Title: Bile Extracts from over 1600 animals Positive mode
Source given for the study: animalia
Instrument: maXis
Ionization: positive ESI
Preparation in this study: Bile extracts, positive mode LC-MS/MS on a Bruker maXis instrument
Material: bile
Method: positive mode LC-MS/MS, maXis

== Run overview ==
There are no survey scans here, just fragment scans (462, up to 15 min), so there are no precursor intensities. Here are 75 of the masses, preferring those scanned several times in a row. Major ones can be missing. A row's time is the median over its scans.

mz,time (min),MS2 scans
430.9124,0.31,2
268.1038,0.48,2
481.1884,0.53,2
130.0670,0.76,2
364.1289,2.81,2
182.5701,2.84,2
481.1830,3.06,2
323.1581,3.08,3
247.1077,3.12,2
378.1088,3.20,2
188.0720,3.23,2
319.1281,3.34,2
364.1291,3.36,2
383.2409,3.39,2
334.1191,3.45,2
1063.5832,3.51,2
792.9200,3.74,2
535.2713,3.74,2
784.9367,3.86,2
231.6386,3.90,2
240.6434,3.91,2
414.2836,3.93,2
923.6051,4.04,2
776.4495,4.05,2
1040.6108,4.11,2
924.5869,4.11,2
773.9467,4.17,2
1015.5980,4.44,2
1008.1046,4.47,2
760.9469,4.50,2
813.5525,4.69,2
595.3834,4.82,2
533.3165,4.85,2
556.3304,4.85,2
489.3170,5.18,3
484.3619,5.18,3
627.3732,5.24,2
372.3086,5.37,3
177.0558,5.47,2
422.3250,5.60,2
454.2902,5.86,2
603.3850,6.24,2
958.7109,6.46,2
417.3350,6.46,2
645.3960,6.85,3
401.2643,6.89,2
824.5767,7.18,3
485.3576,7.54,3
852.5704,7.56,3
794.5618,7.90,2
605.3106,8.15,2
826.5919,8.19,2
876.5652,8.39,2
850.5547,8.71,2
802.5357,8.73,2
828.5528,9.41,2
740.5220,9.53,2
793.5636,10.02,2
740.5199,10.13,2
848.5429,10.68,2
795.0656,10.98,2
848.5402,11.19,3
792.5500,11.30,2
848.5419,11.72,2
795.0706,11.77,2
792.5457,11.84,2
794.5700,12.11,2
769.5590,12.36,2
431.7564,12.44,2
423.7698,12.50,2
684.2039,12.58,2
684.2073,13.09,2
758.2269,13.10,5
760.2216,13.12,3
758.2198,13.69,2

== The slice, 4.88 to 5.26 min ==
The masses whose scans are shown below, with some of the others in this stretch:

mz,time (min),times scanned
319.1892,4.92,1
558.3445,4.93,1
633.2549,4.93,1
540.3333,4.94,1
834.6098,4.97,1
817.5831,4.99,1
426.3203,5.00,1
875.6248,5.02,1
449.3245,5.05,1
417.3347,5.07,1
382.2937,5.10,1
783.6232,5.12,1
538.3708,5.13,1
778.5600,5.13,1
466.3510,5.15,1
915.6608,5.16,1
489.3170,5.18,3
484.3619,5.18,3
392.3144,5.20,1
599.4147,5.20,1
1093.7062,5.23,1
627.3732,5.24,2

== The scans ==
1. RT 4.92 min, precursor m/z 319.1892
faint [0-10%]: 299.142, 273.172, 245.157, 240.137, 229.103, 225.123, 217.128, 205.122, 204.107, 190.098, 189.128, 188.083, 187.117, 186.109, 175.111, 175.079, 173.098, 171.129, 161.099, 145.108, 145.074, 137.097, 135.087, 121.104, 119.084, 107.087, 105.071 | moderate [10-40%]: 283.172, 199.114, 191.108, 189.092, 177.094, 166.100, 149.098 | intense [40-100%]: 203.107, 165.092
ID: C19H27O4+; most likely C19H26O4 as [M+H]+. No structure assigned. Confidence 0.92.
Peak assignments: m/z 105.071 C8H9+; m/z 137.097 C9H13O+ (C10H14O3 lost); m/z 165.092 C10H13O2+ (C9H14O2 lost); m/z 173.098 C12H13O+ (C7H14O3 lost); m/z 175.111 C12H15O+ (C7H12O3 lost); m/z 189.092 C12H13O2+ (C7H14O2 lost); m/z 189.128 C13H17O+ (C6H10O3 lost); m/z 191.108 C12H15O2+ (C7H12O2 lost); m/z 203.107 C13H15O2+ (C6H12O2 lost); m/z 205.122 C13H17O2+ (C6H10O2 lost); m/z 283.172 C19H23O2+ (2 H2O lost)

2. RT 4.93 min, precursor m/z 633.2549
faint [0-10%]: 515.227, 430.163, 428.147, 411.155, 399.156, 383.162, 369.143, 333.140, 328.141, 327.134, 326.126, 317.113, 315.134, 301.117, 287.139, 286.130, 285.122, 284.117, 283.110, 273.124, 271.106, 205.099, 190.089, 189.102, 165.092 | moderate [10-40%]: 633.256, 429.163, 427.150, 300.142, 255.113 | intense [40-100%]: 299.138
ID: Tentative composition C33H37N4O9+. Confidence 0.66.
Peak assignments: m/z 205.099 C11H13N2O2+; m/z 255.113 C15H15N2O2+; m/z 286.130 C13H20NO6+; m/z 299.138 C17H19N2O3+; m/z 317.113 C16H17N2O5+; m/z 326.126 C15H20NO7+; m/z 327.134 C18H19N2O4+; m/z 633.256 C33H37N4O9+ precursor

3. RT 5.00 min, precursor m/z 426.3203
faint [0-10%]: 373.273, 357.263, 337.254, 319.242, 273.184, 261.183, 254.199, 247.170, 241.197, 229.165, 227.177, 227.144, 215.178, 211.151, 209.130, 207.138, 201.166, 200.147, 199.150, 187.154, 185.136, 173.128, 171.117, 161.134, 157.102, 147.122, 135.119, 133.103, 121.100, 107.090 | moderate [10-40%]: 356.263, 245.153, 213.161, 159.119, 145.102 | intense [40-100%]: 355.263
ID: Tentatively cholic acid, CC(CCC(=O)O)C1CCC2C3C(O)CC4CC(O)CCC4(C)C3CC(O)C12C or a related isomer (C24H40O5, [M+NH4]+). Confidence 0.70. Class: Steroids and steroid derivatives. This scan alone may not settle the call.
Structure candidates for C24H40O5 [M+NH4]+, most likely first: cholic acid, CC(CCC(=O)O)C1CCC2C3C(O)CC4CC(O)CCC4(C)C3CC(O)C12C 20%; 1beta,3alpha,7alpha-Trihydroxy-5beta-cholan-24-oic Acid, CC(CCC(=O)O)C1CCC2C3C(O)CC4CC(O)CC(O)C4(C)C3CCC12C 5%; avicholic acid, CC(CCC(=O)O)C1C(O)CC2C3C(O)CC4CC(O)CCC4(C)C3CCC21C 3%; not listed 72%
Peak assignments: m/z 145.102 C11H13+; m/z 161.134 C12H17+; m/z 227.144 C16H19O+; m/z 337.254 C24H33O+; m/z 355.263 C24H35O2+; m/z 357.263 C20H37O5+ (C4H7N lost); m/z 373.273 C24H37O3+ (2 H2O + NH3 lost)

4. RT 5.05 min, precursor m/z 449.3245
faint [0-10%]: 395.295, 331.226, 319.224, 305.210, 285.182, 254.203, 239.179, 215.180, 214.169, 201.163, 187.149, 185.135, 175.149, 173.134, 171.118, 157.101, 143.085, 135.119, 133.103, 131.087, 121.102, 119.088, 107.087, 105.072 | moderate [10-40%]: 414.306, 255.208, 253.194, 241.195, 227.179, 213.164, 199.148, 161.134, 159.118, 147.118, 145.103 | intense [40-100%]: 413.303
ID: [M+H-H2O]+ of C27H46O6; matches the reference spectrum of CC(CCCC(CO)C(=O)O)C1CCC2C3C(O)CC4CC(O)CCC4(C)C3CC(O)C12C.
Peak assignments: m/z 121.102 C9H13+; m/z 131.087 C10H11+; m/z 143.085 C11H11+; m/z 147.118 C11H15+; m/z 157.101 C12H13+; m/z 159.118 C12H15+; m/z 171.118 C13H15+; m/z 173.134 C13H17+; m/z 175.149 C13H19+; m/z 187.149 C14H19+; m/z 199.148 C15H19+; m/z 201.163 C15H21+; m/z 213.164 C16H21+; m/z 215.180 C16H23+; m/z 227.179 C17H23+; m/z 241.195 C18H25+; m/z 305.210 C19H29O3+ (C8H16O2 lost); m/z 331.226 C21H31O3+ (C6H14O2 lost); m/z 395.295 C27H39O2+ (3 H2O lost); m/z 413.303 C27H41O3+ (2 H2O lost)

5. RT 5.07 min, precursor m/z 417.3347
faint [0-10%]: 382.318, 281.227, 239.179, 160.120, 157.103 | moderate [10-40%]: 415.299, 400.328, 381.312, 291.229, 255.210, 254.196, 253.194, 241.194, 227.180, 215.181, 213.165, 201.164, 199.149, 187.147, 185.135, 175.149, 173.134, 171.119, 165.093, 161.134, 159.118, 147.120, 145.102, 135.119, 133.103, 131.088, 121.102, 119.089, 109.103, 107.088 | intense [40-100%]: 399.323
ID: C27H45O3+; most likely C27H48O5 as [M+H-2H2O]+. No structure assigned.

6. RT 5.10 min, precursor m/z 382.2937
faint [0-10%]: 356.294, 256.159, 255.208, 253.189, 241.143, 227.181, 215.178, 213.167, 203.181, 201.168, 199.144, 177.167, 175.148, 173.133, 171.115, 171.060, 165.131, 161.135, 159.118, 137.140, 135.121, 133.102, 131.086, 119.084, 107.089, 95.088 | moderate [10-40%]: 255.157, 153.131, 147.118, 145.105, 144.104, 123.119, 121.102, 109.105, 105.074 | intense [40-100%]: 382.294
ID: Tentative composition C22H40NO4+.

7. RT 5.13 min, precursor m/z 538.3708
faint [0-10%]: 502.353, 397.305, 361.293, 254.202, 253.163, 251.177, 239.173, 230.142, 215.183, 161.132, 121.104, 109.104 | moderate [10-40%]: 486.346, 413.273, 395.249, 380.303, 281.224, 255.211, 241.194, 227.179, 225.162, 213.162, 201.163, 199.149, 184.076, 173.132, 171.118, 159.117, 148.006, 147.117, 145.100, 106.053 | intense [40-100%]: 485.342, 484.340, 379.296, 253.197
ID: Ion C30H52NO7+; neutral C30H51NO7, RDBE 6; structure open.
Peak assignments: m/z 145.100 C11H13+; m/z 147.117 C11H15+; m/z 159.117 C12H15+; m/z 161.132 C12H17+; m/z 171.118 C13H15+; m/z 173.132 C13H17+; m/z 184.076 C12H10NO+; m/z 199.149 C15H19+; m/z 201.163 C15H21+; m/z 227.179 C17H23+; m/z 241.194 C18H25+; m/z 253.163 C11H25O6+; m/z 253.197 C19H25+; m/z 255.211 C19H27+; m/z 361.293 C20H41O5+ (C10H11NO2 lost); m/z 380.303 C19H42NO6+ (C11H10O lost); m/z 502.353 C30H48NO5+ (2 H2O lost)

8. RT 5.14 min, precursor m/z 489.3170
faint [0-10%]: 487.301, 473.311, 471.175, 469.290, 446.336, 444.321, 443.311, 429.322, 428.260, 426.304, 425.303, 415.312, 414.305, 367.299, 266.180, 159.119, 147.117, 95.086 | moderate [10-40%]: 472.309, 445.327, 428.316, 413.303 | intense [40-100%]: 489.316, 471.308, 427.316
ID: C27H46NaO6+; most likely C27H46O6 as [M+Na]+. No structure assigned. Confidence 0.97. Class: Steroids and steroid derivatives.
Structure candidates for C27H46O6 [M+Na]+, most likely first: CC(CCC(O)C(C)C(=O)O)C1CCC2C3C(O)CC4CC(O)CCC4(C)C3CC(O)C12C 7%; CC(CCCC(C)(O)C(=O)O)C1CCC2C3C(O)CC4CC(O)CCC4(C)C3CC(O)C12C 5%; not listed 88%
Peak assignments: m/z 425.303 C26H42NaO3+ (CH2O2 + H2O lost); m/z 427.316 C26H44NaO3+ (CH2O3 lost); m/z 443.311 C26H44NaO4+ (CH2O2 lost); m/z 445.327 C26H46NaO4+ (CO2 lost); m/z 471.308 C27H44NaO5+ (H2O lost); m/z 489.316 C27H46NaO6+ precursor

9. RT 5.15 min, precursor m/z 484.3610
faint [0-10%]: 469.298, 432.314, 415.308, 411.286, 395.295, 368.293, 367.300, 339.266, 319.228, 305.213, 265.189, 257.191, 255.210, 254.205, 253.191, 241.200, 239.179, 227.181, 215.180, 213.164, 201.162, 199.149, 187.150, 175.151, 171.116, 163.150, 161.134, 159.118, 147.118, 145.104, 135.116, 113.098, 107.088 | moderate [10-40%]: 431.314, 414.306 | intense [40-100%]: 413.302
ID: Elutes with scan 8, and the two masses fit one molecule, C27H46O6, as [M+Na]+ there and [M+NH4]+ here. The ion is then C27H50NO6+.

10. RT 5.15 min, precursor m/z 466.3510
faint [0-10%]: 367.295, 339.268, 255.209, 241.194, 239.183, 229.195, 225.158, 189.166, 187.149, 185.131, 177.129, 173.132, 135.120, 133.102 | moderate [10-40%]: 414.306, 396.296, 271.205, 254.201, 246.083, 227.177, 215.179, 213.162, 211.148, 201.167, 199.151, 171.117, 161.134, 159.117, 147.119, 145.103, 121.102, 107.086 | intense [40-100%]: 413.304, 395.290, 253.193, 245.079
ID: Low-mass fragments fit 159.117 C12H15+, 133.102 C10H13+, 121.102 C9H13+, 107.086 C8H11+.

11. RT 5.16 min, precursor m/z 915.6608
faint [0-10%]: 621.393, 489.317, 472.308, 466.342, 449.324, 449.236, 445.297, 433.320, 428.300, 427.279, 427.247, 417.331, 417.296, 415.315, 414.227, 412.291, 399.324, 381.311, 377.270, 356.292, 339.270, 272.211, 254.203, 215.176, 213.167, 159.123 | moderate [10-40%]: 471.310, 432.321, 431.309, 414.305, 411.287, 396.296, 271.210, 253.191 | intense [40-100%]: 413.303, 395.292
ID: Tentative composition C54H91O11+. This ion alone may not settle the call.

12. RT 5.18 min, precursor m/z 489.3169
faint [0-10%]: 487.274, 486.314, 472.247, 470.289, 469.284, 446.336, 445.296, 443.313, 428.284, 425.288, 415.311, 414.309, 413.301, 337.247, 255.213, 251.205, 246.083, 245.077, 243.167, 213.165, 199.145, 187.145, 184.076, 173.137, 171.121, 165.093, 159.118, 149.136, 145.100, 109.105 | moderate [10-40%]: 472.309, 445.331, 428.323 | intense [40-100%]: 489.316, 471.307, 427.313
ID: C27H46NaO6+; most likely C27H46O6 as [M+Na]+. No structure assigned. Confidence 0.94. Class: Steroids and steroid derivatives.
Structure candidates for C27H46O6 [M+Na]+, most likely first: CC(CCC(O)C(C)C(=O)O)C1CCC2C3C(O)CC4CC(O)CCC4(C)C3CC(O)C12C 7%; CC(CCCC(C)(O)C(=O)O)C1CCC2C3C(O)CC4CC(O)CCC4(C)C3CC(O)C12C 5%; not listed 88%
Peak assignments: m/z 145.100 C11H13+; m/z 159.118 C12H15+; m/z 245.077 C12H14NaO4+; m/z 413.301 C25H42NaO3+ (C2H4O3 lost); m/z 443.313 C26H44NaO4+ (CH2O2 lost); m/z 445.331 C26H46NaO4+ (CO2 lost); m/z 471.307 C27H44NaO5+ (H2O lost); m/z 489.316 C27H46NaO6+ precursor

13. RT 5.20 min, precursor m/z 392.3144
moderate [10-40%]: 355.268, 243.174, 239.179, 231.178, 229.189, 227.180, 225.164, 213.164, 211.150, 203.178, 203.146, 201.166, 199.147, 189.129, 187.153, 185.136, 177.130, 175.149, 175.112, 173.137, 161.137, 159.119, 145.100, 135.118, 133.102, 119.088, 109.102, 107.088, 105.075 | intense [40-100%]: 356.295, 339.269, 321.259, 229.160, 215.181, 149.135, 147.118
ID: Tentatively CC(CCC(N)=O)C1CCC2C3CCC4CC(O)CCC4(C)C3CC(O)C12C or a related isomer (C24H41NO3, [M+H]+). Confidence 0.52. Class: Steroids and steroid derivatives.
Structure candidates for C24H41NO3 [M+H]+, most likely first: CC(CCC(N)=O)C1CCC2C3CCC4CC(O)CCC4(C)C3CC(O)C12C 38%; CC(CCC(N)=O)C1CCC2C3C(O)CC4CC(O)CCC4(C)C3CCC12C 11%; not listed 51%
Peak assignments: m/z 109.102 C8H13+; m/z 133.102 C10H13+; m/z 135.118 C10H15+; m/z 147.118 C11H15+; m/z 175.112 C12H15O+; m/z 175.149 C13H19+; m/z 189.129 C13H17O+; m/z 199.147 C15H19+; m/z 201.166 C15H21+ (C9H21NO3 lost); m/z 203.178 C15H23+ (C9H19NO3 lost); m/z 213.164 C16H21+; m/z 215.181 C16H23+ (C8H19NO3 lost); m/z 321.259 C24H33+; m/z 339.269 C24H35O+ (2 H2O + NH3 lost); m/z 356.295 C24H38NO+ (2 H2O lost)

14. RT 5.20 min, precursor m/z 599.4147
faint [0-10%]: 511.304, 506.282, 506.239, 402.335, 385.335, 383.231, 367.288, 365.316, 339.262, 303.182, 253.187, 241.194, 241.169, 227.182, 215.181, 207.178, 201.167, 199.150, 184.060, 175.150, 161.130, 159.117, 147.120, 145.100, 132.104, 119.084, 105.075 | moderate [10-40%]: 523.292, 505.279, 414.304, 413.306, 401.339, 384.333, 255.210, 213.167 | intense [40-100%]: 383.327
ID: C33H59O9+; most likely C33H58O9 as [M+H]+. No structure assigned. Some main peaks are unassigned, so the spectrum may be mixed.

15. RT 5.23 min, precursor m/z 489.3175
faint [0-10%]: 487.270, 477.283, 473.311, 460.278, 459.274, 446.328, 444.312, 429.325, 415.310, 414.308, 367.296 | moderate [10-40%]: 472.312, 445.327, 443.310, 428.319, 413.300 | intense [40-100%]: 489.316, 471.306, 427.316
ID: C27H46NaO6+; most likely C27H46O6 as [M+Na]+. No structure assigned. Confidence 0.98.
Structure candidates for C27H46O6 [M+Na]+, most likely first: CC(CCC(O)C(C)C(=O)O)C1CCC2C3C(O)CC4CC(O)CCC4(C)C3CC(O)C12C 7%; CC(CCCC(C)(O)C(=O)O)C1CCC2C3C(O)CC4CC(O)CCC4(C)C3CC(O)C12C 5%; not listed 88%
Peak assignments: m/z 427.316 C26H44NaO3+ (CH2O3 lost); m/z 445.327 C26H46NaO4+ (CO2 lost); m/z 471.306 C27H44NaO5+ (H2O lost); m/z 489.316 C27H46NaO6+ precursor

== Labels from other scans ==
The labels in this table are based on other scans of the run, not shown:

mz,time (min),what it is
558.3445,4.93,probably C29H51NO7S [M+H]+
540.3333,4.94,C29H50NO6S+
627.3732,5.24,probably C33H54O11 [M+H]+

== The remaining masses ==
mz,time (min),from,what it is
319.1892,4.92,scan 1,probably C19H26O4 [M+H]+
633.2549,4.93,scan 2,tentatively C33H37N4O9+
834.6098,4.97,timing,probably [2M+NH4]+ of the molecule that gives 426.3203 (tentatively cholic acid or an isomer)
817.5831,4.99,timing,probably [2M+H]+ of the molecule that gives 426.3203 (tentatively cholic acid or an isomer)
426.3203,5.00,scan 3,"tentatively cholic acid or an isomer, C24H40O5 [M+NH4]+"
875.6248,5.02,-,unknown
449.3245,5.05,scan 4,"putatively CC(CCCC(CO)C(=O)O)C1CCC2C3C(O)CC4CC(O)CCC4(C)C3CC(O)C12C, C27H46O6 [M+H-H2O]+"
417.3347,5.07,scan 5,probably C27H48O5 [M+H-2H2O]+
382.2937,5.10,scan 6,tentatively C22H40NO4+
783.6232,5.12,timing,probably [2M+H]+ of the molecule that gives 392.3144 (C24H41NO3)
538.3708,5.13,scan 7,C30H52NO7+
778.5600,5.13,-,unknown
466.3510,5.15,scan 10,unknown
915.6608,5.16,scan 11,tentatively C54H91O11+
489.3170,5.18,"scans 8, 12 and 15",probably C27H46O6 [M+Na]+
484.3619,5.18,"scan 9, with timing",probably [M+NH4]+ of the molecule that gives 489.3170 (C27H46O6)
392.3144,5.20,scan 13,"tentatively CC(CCC(N)=O)C1CCC2C3CCC4CC(O)CCC4(C)C3CC(O)C12C or an isomer, C24H41NO3 [M+H]+"
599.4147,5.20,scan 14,probably C33H58O9 [M+H]+ (the spectrum may be mixed)
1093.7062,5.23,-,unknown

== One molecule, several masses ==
- At 5.00 min, 3 masses probably come from one molecule, tentatively cholic acid or an isomer (C24H40O5): 426.3203 [M+NH4]+, 817.5831 [2M+H]+ and 834.6098 [2M+NH4]+.
- At 5.18 min, 2 masses probably come from one molecule, C27H46O6: 489.3170 [M+Na]+ and 484.3619 [M+NH4]+.
- At 5.20 min, 2 masses probably come from one molecule, tentatively CC(CCC(N)=O)C1CCC2C3CCC4CC(O)CCC4(C)C3CC(O)C12C or an isomer (C24H41NO3): 392.3144 [M+H]+ and 783.6232 [2M+H]+.